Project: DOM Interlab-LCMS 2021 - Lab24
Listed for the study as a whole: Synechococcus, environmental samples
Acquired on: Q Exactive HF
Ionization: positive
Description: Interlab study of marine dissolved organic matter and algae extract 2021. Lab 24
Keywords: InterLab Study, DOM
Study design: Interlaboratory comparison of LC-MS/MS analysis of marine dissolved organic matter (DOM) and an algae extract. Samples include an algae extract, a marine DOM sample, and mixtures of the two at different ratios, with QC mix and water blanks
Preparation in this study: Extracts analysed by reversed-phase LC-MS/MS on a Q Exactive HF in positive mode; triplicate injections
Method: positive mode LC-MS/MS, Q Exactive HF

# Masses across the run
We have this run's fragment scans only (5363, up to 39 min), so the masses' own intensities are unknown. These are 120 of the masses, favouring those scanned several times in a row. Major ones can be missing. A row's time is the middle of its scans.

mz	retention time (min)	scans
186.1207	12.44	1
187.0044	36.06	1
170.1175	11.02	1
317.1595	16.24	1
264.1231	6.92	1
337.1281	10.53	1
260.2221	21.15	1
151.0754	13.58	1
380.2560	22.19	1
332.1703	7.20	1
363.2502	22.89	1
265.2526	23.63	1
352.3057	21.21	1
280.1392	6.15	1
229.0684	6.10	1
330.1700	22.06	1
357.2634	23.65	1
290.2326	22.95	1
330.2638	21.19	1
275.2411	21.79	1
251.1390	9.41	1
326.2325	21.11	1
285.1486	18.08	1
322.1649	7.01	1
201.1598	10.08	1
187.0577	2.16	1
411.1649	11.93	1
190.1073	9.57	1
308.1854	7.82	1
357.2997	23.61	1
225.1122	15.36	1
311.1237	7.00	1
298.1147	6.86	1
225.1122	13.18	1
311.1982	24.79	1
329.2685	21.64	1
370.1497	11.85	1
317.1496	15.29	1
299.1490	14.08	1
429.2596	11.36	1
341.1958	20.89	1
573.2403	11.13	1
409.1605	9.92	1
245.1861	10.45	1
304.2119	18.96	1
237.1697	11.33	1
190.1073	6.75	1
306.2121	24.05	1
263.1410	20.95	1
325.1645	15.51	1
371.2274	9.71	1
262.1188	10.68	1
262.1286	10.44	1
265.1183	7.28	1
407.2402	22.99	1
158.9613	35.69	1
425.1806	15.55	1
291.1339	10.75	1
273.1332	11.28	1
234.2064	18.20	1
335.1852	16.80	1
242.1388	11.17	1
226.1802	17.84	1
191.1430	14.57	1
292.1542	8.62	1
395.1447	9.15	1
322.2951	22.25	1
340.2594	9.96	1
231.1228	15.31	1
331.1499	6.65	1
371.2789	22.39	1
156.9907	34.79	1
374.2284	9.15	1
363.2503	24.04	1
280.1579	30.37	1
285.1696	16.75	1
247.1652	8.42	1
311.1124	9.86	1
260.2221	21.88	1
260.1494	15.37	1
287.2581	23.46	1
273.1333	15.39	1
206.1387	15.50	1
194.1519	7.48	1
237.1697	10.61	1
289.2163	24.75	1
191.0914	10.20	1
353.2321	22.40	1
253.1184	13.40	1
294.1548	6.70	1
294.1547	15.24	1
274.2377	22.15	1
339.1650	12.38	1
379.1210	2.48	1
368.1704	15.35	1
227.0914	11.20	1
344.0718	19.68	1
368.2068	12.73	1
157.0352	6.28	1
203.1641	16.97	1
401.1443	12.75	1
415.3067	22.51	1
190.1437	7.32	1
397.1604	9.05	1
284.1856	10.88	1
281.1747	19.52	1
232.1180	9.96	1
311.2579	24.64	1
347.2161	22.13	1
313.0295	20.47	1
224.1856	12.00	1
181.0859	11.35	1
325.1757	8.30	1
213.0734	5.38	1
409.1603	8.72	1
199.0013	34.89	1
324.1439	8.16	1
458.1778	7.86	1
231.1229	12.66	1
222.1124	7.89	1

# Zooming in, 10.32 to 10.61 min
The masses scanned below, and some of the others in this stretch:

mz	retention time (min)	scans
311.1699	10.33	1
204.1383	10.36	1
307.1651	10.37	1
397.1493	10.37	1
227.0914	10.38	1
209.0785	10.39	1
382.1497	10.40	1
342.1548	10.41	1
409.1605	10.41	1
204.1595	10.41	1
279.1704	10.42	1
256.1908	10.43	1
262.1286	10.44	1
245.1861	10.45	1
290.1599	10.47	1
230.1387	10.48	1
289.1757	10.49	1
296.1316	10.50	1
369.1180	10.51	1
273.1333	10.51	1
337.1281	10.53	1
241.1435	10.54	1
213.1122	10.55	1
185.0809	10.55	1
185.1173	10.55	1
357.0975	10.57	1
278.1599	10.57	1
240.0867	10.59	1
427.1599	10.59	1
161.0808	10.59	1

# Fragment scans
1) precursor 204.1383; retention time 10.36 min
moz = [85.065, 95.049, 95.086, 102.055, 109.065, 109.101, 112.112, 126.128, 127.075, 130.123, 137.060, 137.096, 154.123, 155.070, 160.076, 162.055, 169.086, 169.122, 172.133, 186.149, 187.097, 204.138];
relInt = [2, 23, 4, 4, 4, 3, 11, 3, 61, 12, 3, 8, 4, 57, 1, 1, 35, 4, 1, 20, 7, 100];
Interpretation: Ion formula probably C13H18NO+. Another ion of the same compound would help confirm this. Much of the strong signal is not assigned to this ion.

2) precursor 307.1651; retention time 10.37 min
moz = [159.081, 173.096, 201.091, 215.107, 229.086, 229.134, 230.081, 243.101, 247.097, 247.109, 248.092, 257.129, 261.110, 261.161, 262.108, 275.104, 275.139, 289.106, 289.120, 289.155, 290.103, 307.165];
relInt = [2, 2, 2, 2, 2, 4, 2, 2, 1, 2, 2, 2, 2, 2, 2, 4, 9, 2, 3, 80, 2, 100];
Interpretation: Likely formula C16H22N2O4 ([M+H]+, ion C16H23N2O4+). Estimated probability 0.88.
Annotated peaks: m/z 229.134 C14H17N2O+ (loss of C2H6O3); m/z 275.139 C15H19N2O3+ (loss of CH4O); m/z 289.155 C16H21N2O3+ (loss of H2O); m/z 307.165 C16H23N2O4+ precursor

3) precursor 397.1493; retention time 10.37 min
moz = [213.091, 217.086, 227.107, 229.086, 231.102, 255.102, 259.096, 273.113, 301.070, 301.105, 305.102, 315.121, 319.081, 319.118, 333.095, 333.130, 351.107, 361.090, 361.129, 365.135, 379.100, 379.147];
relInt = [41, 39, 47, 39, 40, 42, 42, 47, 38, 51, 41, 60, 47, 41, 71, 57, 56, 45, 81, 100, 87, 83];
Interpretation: Likely formula C19H24O9 ([M+H]+, ion C19H25O9+). Estimated probability 0.97.
Annotated peaks: m/z 213.091 C14H13O2+; m/z 217.086 C13H13O3+; m/z 227.107 C15H15O2+; m/z 229.086 C14H13O3+; m/z 231.102 C14H15O3+; m/z 255.102 C16H15O3+; m/z 259.096 C15H15O4+; m/z 273.113 C16H17O4+; m/z 301.070 C16H13O6+; m/z 305.102 C16H17O6+ (loss of C3H8O3); m/z 319.081 C16H15O7+; m/z 319.118 C17H19O6+ (loss of C2H6O3); m/z 351.107 C17H19O8+ (loss of C2H6O); m/z 361.129 C19H21O7+ (loss of 2 H2O)

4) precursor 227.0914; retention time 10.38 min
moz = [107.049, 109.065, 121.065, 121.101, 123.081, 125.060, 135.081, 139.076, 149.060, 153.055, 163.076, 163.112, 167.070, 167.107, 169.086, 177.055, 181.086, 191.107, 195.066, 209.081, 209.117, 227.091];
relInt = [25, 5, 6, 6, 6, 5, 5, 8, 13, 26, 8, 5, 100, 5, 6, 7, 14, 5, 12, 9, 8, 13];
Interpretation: Composition C11H15O5+; not identified further. Estimated probability 1.00.
Annotated peaks: m/z 107.049 C7H7O+; m/z 109.065 C7H9O+; m/z 121.065 C8H9O+; m/z 121.101 C9H13+; m/z 123.081 C8H11O+; m/z 125.060 C7H9O2+; m/z 135.081 C9H11O+ (loss of C2H4O4); m/z 139.076 C8H11O2+ (loss of C3H4O3); m/z 149.060 C9H9O2+ (loss of C2H6O3); m/z 153.055 C8H9O3+ (loss of C3H6O2); m/z 163.076 C10H11O2+ (loss of CH2O2 + H2O); m/z 167.070 C9H11O3+ (loss of C2H4O2); m/z 169.086 C9H13O3+ (loss of C2H2O2); m/z 177.055 C10H9O3+; m/z 181.086 C10H13O3+ (loss of CH2O2); m/z 195.066 C10H11O4+ (loss of CH4O); m/z 209.081 C11H13O4+ (loss of H2O); m/z 227.091 C11H15O5+ precursor

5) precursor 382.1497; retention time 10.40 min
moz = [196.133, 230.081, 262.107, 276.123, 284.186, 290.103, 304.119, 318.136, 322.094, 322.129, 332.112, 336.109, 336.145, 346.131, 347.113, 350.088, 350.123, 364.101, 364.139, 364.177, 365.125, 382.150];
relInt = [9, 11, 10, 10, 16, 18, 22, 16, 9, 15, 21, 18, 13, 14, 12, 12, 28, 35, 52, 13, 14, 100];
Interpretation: Composition C18H24NO8+; not identified further. Estimated probability 0.99.
Annotated peaks: m/z 196.133 C11H18NO2+; m/z 230.081 C13H12NO3+; m/z 262.107 C14H16NO4+; m/z 276.123 C15H18NO4+; m/z 290.103 C15H16NO5+ (loss of C3H8O3); m/z 304.119 C16H18NO5+ (loss of C2H6O3); m/z 322.129 C16H20NO6+ (loss of C2H4O2); m/z 332.112 C17H18NO6+; m/z 336.109 C16H18NO7+ (loss of C2H6O); m/z 336.145 C17H22NO6+ (loss of CH2O2); m/z 347.113 C18H19O7+ (loss of H2O + NH3); m/z 364.139 C18H22NO7+ (loss of H2O); m/z 382.150 C18H24NO8+ precursor

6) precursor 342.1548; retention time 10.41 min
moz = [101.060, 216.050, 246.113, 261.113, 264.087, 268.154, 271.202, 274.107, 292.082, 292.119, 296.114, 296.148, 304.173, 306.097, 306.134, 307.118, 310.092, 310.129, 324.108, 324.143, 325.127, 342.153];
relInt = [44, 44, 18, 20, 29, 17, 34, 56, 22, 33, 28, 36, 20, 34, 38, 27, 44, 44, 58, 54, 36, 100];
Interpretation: Losses from the precursor: CH4O to 310.129, 2 H2O to 306.134, CH2O2 to 296.148, C2H6O to 296.114. By mass alone: 101.060 C5H9O2+.

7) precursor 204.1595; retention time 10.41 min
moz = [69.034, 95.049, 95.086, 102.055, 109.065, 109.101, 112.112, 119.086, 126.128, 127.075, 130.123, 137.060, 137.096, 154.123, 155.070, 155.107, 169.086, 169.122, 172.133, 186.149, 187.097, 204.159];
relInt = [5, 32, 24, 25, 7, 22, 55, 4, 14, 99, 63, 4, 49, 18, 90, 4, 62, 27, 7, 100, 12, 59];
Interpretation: Likely formula C10H21NO3 ([M+H]+, ion C10H22NO3+). Estimated probability 0.86.
Annotated peaks: m/z 69.034 C4H5O+; m/z 95.049 C6H7O+; m/z 95.086 C7H11+; m/z 102.055 C4H8NO2+; m/z 109.065 C7H9O+; m/z 109.101 C8H13+; m/z 112.112 C7H14N+ (loss of C3H8O3); m/z 126.128 C8H16N+ (loss of C2H6O3); m/z 127.075 C7H11O2+; m/z 130.123 C7H16NO+ (loss of C3H6O2); m/z 137.096 C9H13O+; m/z 154.123 C9H16NO+; m/z 155.107 C9H15O2+; m/z 169.122 C10H17O2+ (loss of H2O + NH3); m/z 172.133 C9H18NO2+ (loss of CH4O); m/z 186.149 C10H20NO2+ (loss of H2O); m/z 204.159 C10H22NO3+ precursor

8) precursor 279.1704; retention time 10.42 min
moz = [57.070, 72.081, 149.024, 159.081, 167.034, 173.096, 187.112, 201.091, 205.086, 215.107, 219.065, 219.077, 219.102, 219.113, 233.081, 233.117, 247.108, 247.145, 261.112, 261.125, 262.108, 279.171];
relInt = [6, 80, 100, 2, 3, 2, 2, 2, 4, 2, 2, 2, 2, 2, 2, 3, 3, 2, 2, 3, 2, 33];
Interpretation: Composition C15H23N2O3+; not identified further. Estimated probability 0.91.
Annotated peaks: m/z 57.070 C4H9+; m/z 72.081 C4H10N+; m/z 149.024 C8H5O3+; m/z 279.171 C15H23N2O3+ precursor

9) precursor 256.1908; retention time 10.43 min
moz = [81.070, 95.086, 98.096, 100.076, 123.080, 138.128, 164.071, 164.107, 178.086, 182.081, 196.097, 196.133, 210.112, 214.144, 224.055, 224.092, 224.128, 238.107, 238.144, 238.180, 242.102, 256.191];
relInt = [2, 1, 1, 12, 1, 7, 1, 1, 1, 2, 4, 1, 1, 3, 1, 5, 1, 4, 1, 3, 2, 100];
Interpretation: Composition C14H26NO3+; not identified further. Estimated probability 0.99.
Annotated peaks: m/z 81.070 C6H9+; m/z 95.086 C7H11+; m/z 98.096 C6H12N+; m/z 100.076 C5H10NO+; m/z 123.080 C8H11O+; m/z 138.128 C9H16N+; m/z 196.133 C11H18NO2+ (loss of C3H8O); m/z 214.144 C11H20NO3+ (loss of C3H6); m/z 238.180 C14H24NO2+ (loss of H2O); m/z 256.191 C14H26NO3+ precursor

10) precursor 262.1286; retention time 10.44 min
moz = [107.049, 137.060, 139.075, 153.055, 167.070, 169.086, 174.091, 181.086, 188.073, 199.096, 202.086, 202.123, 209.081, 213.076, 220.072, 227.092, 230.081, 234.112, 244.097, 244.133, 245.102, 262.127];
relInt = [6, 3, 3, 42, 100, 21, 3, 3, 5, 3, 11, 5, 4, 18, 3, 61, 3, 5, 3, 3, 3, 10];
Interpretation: Likely formula C11H16O6 ([M+NH4]+, ion C11H20NO6+). Estimated probability 0.96.
Annotated peaks: m/z 107.049 C7H7O+; m/z 153.055 C8H9O3+; m/z 167.070 C9H11O3+; m/z 169.086 C9H13O3+ (loss of C2H7NO3); m/z 213.076 C10H13O5+; m/z 227.092 C11H15O5+ (loss of H2O + NH3); m/z 262.127 C11H20NO6+ precursor

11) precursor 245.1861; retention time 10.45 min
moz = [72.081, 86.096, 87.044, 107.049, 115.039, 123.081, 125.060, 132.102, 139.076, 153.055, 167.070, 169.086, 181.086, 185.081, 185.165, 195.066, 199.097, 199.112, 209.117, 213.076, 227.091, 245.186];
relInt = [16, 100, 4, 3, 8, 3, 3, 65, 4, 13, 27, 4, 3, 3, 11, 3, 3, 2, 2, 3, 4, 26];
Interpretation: Likely formula C12H24N2O3 ([M+H]+, ion C12H25N2O3+). Estimated probability 0.91. Class: Carboxylic acids and derivatives.
Annotated peaks: m/z 72.081 C4H10N+; m/z 86.096 C5H12N+; m/z 87.044 C4H7O2+; m/z 115.039 C5H7O3+; m/z 132.102 C6H14NO2+; m/z 185.165 C10H21N2O+ (loss of C2H4O2); m/z 245.186 C12H25N2O3+ precursor
Possible structures for C12H24N2O3 [M+H]+ (probability): 0.13 H-Leu-Ile-OH, CCC(C)C(NC(=O)C(N)CC(C)C)C(=O)O; 0.87 something else

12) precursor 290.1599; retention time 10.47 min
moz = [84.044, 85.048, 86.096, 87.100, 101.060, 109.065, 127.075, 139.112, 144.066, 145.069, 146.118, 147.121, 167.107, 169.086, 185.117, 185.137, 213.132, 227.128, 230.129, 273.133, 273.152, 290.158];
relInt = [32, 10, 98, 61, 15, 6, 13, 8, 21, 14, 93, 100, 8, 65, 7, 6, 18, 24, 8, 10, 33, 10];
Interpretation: Ion formula probably C13H24NO6+. Estimated probability 0.75.
Annotated peaks: m/z 84.044 C4H6NO+; m/z 86.096 C5H12N+; m/z 101.060 C5H9O2+; m/z 109.065 C7H9O+; m/z 127.075 C7H11O2+; m/z 139.112 C9H15O+; m/z 144.066 C6H10NO3+; m/z 146.118 C7H16NO2+; m/z 167.107 C10H15O2+; m/z 169.086 C9H13O3+; m/z 185.117 C10H17O3+; m/z 227.128 C12H19O4+ (loss of CH5NO2); m/z 273.133 C13H21O6+ (loss of NH3); m/z 290.158 C13H24NO6+ precursor

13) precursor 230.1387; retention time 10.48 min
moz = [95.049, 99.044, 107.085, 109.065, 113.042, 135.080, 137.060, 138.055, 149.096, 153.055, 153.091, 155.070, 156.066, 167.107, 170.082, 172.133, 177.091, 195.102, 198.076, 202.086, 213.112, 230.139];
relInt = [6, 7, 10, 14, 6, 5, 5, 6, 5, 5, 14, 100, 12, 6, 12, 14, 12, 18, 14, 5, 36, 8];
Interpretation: Composition C11H20NO4+; not identified further. Estimated probability 1.00.
Annotated peaks: m/z 95.049 C6H7O+; m/z 99.044 C5H7O2+; m/z 107.085 C8H11+; m/z 109.065 C7H9O+; m/z 135.080 C9H11O+; m/z 137.060 C8H9O2+; m/z 149.096 C10H13O+; m/z 153.055 C8H9O3+; m/z 153.091 C9H13O2+ (loss of C2H7NO2); m/z 155.070 C8H11O3+ (loss of C3H9NO); m/z 156.066 C7H10NO3+ (loss of C4H10O); m/z 167.107 C10H15O2+ (loss of CH5NO2); m/z 170.082 C8H12NO3+ (loss of C3H8O); m/z 172.133 C9H18NO2+ (loss of C2H2O2); m/z 177.091 C11H13O2+ (loss of 2 H2O + NH3); m/z 195.102 C11H15O3+ (loss of H2O + NH3); m/z 213.112 C11H17O4+ (loss of NH3); m/z 230.139 C11H20NO4+ precursor

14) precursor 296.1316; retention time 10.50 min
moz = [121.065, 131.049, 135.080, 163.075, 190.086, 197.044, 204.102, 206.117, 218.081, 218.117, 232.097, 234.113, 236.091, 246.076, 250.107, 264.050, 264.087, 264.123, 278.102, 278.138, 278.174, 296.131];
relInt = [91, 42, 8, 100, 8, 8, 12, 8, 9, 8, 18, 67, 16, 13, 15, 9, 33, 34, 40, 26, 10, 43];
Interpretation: Ranked ion formulas (unconfirmed): C15H22NO3S+, score 0.59. If right, neutral C15H21NO3S, [M+H]+. Assuming C15H22NO3S+: assigned ions: 234.113 C13H16NO3+, 232.097 C13H14NO3+, 218.117 C13H16NO2+, 218.081 C12H12NO3+, 206.117 C12H16NO2+, 204.102 C12H14NO2+, 190.086 C11H12NO2+, 163.075 C10H11O2+, 135.080 C9H11O+, 131.049 C9H7O+, 121.065 C8H9O+.

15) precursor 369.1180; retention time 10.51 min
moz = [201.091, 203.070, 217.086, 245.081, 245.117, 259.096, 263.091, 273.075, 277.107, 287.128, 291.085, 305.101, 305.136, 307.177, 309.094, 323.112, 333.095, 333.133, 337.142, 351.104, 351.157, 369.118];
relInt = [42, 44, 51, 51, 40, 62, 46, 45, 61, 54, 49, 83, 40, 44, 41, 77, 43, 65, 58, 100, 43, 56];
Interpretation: Likely formula C17H20O9 ([M+H]+, ion C17H21O9+). Estimated probability 0.77.
Annotated peaks: m/z 201.091 C13H13O2+; m/z 203.070 C12H11O3+; m/z 217.086 C13H13O3+; m/z 245.081 C14H13O4+; m/z 245.117 C15H17O3+; m/z 259.096 C15H15O4+; m/z 263.091 C14H15O5+; m/z 273.075 C15H13O5+; m/z 277.107 C15H17O5+ (loss of C2H4O4); m/z 369.118 C17H21O9+ precursor

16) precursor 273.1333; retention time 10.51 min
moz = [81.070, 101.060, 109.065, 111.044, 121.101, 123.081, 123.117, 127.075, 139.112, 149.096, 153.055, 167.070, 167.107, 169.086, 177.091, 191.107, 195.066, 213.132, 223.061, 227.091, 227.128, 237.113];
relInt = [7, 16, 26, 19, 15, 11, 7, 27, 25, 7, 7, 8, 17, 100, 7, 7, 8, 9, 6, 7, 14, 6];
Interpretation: Likely formula C13H20O6 ([M+H]+, ion C13H21O6+). Estimated probability 0.88.
Annotated peaks: m/z 81.070 C6H9+; m/z 101.060 C5H9O2+; m/z 109.065 C7H9O+; m/z 111.044 C6H7O2+; m/z 121.101 C9H13+; m/z 123.081 C8H11O+; m/z 123.117 C9H15+; m/z 127.075 C7H11O2+; m/z 139.112 C9H15O+; m/z 149.096 C10H13O+; m/z 153.055 C8H9O3+; m/z 167.070 C9H11O3+; m/z 167.107 C10H15O2+; m/z 169.086 C9H13O3+; m/z 177.091 C11H13O2+; m/z 191.107 C12H15O2+; m/z 195.066 C10H11O4+; m/z 227.091 C11H15O5+ (loss of C2H6O); m/z 227.128 C12H19O4+ (loss of CH2O2); m/z 237.113 C13H17O4+ (loss of 2 H2O)

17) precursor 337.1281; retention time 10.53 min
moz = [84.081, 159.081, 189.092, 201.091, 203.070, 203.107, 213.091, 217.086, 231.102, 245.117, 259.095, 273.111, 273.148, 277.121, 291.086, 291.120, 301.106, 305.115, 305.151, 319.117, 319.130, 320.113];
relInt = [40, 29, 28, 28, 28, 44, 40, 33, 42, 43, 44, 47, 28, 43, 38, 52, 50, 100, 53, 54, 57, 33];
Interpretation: Losses from the precursor: H2O to 319.117, C2H6O to 291.086. By mass alone: 84.081 C5H10N+. Commonly read as 84.081 (lysine or pipecolate immonium), though other structures fit.

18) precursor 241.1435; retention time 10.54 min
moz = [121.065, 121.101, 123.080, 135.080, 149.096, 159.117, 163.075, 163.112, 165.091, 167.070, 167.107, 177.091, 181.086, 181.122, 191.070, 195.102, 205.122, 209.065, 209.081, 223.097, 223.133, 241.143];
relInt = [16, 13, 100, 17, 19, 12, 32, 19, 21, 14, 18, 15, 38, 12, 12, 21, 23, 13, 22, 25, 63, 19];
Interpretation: Likely formula C13H20O4 ([M+H]+, ion C13H21O4+). Estimated probability 0.95.
Annotated peaks: m/z 121.065 C8H9O+; m/z 121.101 C9H13+; m/z 123.080 C8H11O+; m/z 135.080 C9H11O+; m/z 149.096 C10H13O+ (loss of C3H8O3); m/z 159.117 C12H15+; m/z 163.075 C10H11O2+; m/z 163.112 C11H15O+ (loss of C2H6O3); m/z 165.091 C10H13O2+ (loss of C3H8O2); m/z 167.070 C9H11O3+ (loss of C4H10O); m/z 167.107 C10H15O2+ (loss of C3H6O2); m/z 177.091 C11H13O2+; m/z 181.086 C10H13O3+ (loss of C3H8O); m/z 181.122 C11H17O2+ (loss of C2H4O2); m/z 195.102 C11H15O3+ (loss of C2H6O); m/z 205.122 C13H17O2+ (loss of 2 H2O); m/z 223.133 C13H19O3+ (loss of H2O); m/z 241.143 C13H21O4+ precursor

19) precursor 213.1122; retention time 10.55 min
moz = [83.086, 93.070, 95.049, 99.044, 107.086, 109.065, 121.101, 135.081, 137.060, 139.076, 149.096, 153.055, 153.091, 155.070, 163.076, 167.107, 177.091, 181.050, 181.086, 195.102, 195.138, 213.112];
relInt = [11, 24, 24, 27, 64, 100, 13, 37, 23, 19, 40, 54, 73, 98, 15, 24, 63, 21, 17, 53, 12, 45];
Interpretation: Composition C11H17O4+; not identified further. Estimated probability 1.00.
Annotated peaks: m/z 83.086 C6H11+; m/z 93.070 C7H9+; m/z 95.049 C6H7O+; m/z 99.044 C5H7O2+; m/z 107.086 C8H11+; m/z 109.065 C7H9O+; m/z 121.101 C9H13+ (loss of C2H4O4); m/z 135.081 C9H11O+ (loss of C2H6O3); m/z 137.060 C8H9O2+ (loss of C3H8O2); m/z 139.076 C8H11O2+ (loss of C3H6O2); m/z 149.096 C10H13O+ (loss of CH2O2 + H2O); m/z 153.055 C8H9O3+ (loss of C3H8O); m/z 153.091 C9H13O2+ (loss of C2H4O2); m/z 155.070 C8H11O3+ (loss of C3H6O); m/z 163.076 C10H11O2+; m/z 167.107 C10H15O2+ (loss of CH2O2); m/z 177.091 C11H13O2+ (loss of 2 H2O); m/z 181.086 C10H13O3+ (loss of CH4O); m/z 195.102 C11H15O3+ (loss of H2O); m/z 213.112 C11H17O4+ precursor

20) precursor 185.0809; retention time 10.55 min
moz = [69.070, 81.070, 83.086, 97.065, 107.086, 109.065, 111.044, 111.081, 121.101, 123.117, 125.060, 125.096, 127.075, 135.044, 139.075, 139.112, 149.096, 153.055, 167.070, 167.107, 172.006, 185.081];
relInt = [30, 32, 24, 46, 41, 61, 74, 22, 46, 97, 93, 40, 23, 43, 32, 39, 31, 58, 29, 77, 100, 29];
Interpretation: Composition C9H13O4+; not identified further. Estimated probability 0.99.
Annotated peaks: m/z 69.070 C5H9+; m/z 81.070 C6H9+; m/z 83.086 C6H11+; m/z 97.065 C6H9O+ (loss of C3H4O3); m/z 107.086 C8H11+ (loss of CH2O4); m/z 109.065 C7H9O+ (loss of C2H4O3); m/z 111.044 C6H7O2+ (loss of C3H6O2); m/z 111.081 C7H11O+ (loss of C2H2O3); m/z 125.060 C7H9O2+ (loss of C2H4O2); m/z 127.075 C7H11O2+ (loss of C2H2O2); m/z 135.044 C8H7O2+; m/z 139.075 C8H11O2+ (loss of CH2O2); m/z 153.055 C8H9O3+ (loss of CH4O); m/z 167.070 C9H11O3+ (loss of H2O); m/z 185.081 C9H13O4+ precursor

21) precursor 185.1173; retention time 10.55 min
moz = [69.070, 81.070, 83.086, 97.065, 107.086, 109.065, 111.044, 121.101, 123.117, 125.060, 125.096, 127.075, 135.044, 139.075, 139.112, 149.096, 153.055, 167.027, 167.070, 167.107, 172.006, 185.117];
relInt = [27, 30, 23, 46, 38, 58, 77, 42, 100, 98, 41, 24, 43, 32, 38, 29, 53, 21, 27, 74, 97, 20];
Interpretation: Likely formula C10H16O3 ([M+H]+, ion C10H17O3+). Estimated probability 0.85.
Annotated peaks: m/z 69.070 C5H9+; m/z 81.070 C6H9+; m/z 83.086 C6H11+; m/z 97.065 C6H9O+ (loss of C4H8O2); m/z 107.086 C8H11+ (loss of C2H6O3); m/z 109.065 C7H9O+ (loss of C3H8O2); m/z 111.044 C6H7O2+ (loss of C4H10O); m/z 121.101 C9H13+ (loss of CH2O2 + H2O); m/z 123.117 C9H15+ (loss of CH2O3); m/z 125.060 C7H9O2+ (loss of C3H8O); m/z 125.096 C8H13O+ (loss of C2H4O2); m/z 127.075 C7H11O2+ (loss of C3H6O); m/z 139.075 C8H11O2+ (loss of C2H6O); m/z 139.112 C9H15O+ (loss of CH2O2); m/z 149.096 C10H13O+ (loss of 2 H2O); m/z 167.107 C10H15O2+ (loss of H2O); m/z 185.117 C10H17O3+ precursor

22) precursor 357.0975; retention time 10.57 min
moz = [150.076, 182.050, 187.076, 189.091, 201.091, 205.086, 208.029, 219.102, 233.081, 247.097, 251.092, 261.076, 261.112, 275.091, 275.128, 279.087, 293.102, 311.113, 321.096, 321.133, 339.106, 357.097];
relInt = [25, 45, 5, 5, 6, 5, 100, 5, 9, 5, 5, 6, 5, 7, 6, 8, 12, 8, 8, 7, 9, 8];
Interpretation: Reads as metal adduct ion. Estimated probability 0.65.

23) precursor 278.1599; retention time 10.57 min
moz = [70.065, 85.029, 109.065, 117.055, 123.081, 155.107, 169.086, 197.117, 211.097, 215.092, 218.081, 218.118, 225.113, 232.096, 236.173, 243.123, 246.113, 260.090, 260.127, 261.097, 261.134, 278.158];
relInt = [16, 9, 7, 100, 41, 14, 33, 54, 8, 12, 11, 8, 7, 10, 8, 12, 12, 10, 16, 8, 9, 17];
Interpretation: Likely formula C12H20O6 ([M+NH4]+, ion C12H24NO6+). Estimated probability 0.93.
Annotated peaks: m/z 85.029 C4H5O2+; m/z 109.065 C7H9O+; m/z 117.055 C5H9O3+; m/z 123.081 C8H11O+; m/z 155.107 C9H15O2+; m/z 169.086 C9H13O3+; m/z 197.117 C11H17O3+; m/z 211.097 C11H15O4+; m/z 215.092 C10H15O5+; m/z 225.113 C12H17O4+ (loss of 2 H2O + NH3); m/z 243.123 C12H19O5+ (loss of H2O + NH3); m/z 261.134 C12H21O6+ (loss of NH3); m/z 278.158 C12H24NO6+ precursor

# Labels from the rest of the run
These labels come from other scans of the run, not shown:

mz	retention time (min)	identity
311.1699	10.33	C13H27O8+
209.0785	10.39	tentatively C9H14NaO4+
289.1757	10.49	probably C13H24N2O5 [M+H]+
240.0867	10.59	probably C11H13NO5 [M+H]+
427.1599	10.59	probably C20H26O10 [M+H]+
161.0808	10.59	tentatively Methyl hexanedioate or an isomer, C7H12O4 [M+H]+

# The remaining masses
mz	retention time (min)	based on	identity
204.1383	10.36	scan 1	tentatively C13H18NO+ (the spectrum may be mixed)
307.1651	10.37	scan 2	probably C16H22N2O4 [M+H]+
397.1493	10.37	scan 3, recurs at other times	probably C19H24O9 [M+H]+ (perhaps background, or a peak's tail)
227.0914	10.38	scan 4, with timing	probably [M+H-H2O]+ of the molecule that gives 262.1286 (C11H16O6)
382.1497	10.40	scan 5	C18H24NO8+
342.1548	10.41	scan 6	no label
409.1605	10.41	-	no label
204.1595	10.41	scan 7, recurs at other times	probably C10H21NO3 [M+H]+ (perhaps background, or a peak's tail)
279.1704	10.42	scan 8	C15H23N2O3+
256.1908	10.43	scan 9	C14H26NO3+
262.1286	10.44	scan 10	probably C11H16O6 [M+NH4]+
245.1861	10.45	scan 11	probably C12H24N2O3 [M+H]+
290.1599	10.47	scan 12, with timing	probably [M+NH4]+ of the molecule that gives 273.1333 (C13H20O6)
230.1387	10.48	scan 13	C11H20NO4+
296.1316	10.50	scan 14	no label
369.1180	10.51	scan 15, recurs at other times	probably C17H20O9 [M+H]+ (perhaps background, or a peak's tail)
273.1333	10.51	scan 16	probably C13H20O6 [M+H]+
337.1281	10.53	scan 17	no label
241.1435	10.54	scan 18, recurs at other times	probably C13H20O4 [M+H]+ (perhaps background, or a peak's tail)
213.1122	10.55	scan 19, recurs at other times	C11H17O4+ (perhaps background, or a peak's tail)
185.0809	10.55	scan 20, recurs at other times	C9H13O4+ (perhaps background, or a peak's tail)
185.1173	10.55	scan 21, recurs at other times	probably C10H16O3 [M+H]+ (perhaps background, or a peak's tail)
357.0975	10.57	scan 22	probably a metal adduct ion
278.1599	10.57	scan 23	probably C12H20O6 [M+NH4]+

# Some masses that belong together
- At 10.44 min, 2 masses probably come from one molecule, C11H16O6: 262.1286 [M+NH4]+ and 227.0914 [M+H-H2O]+.
- At 10.51 min, 2 masses probably come from one molecule, C13H20O6: 273.1333 [M+H]+ and 290.1599 [M+NH4]+.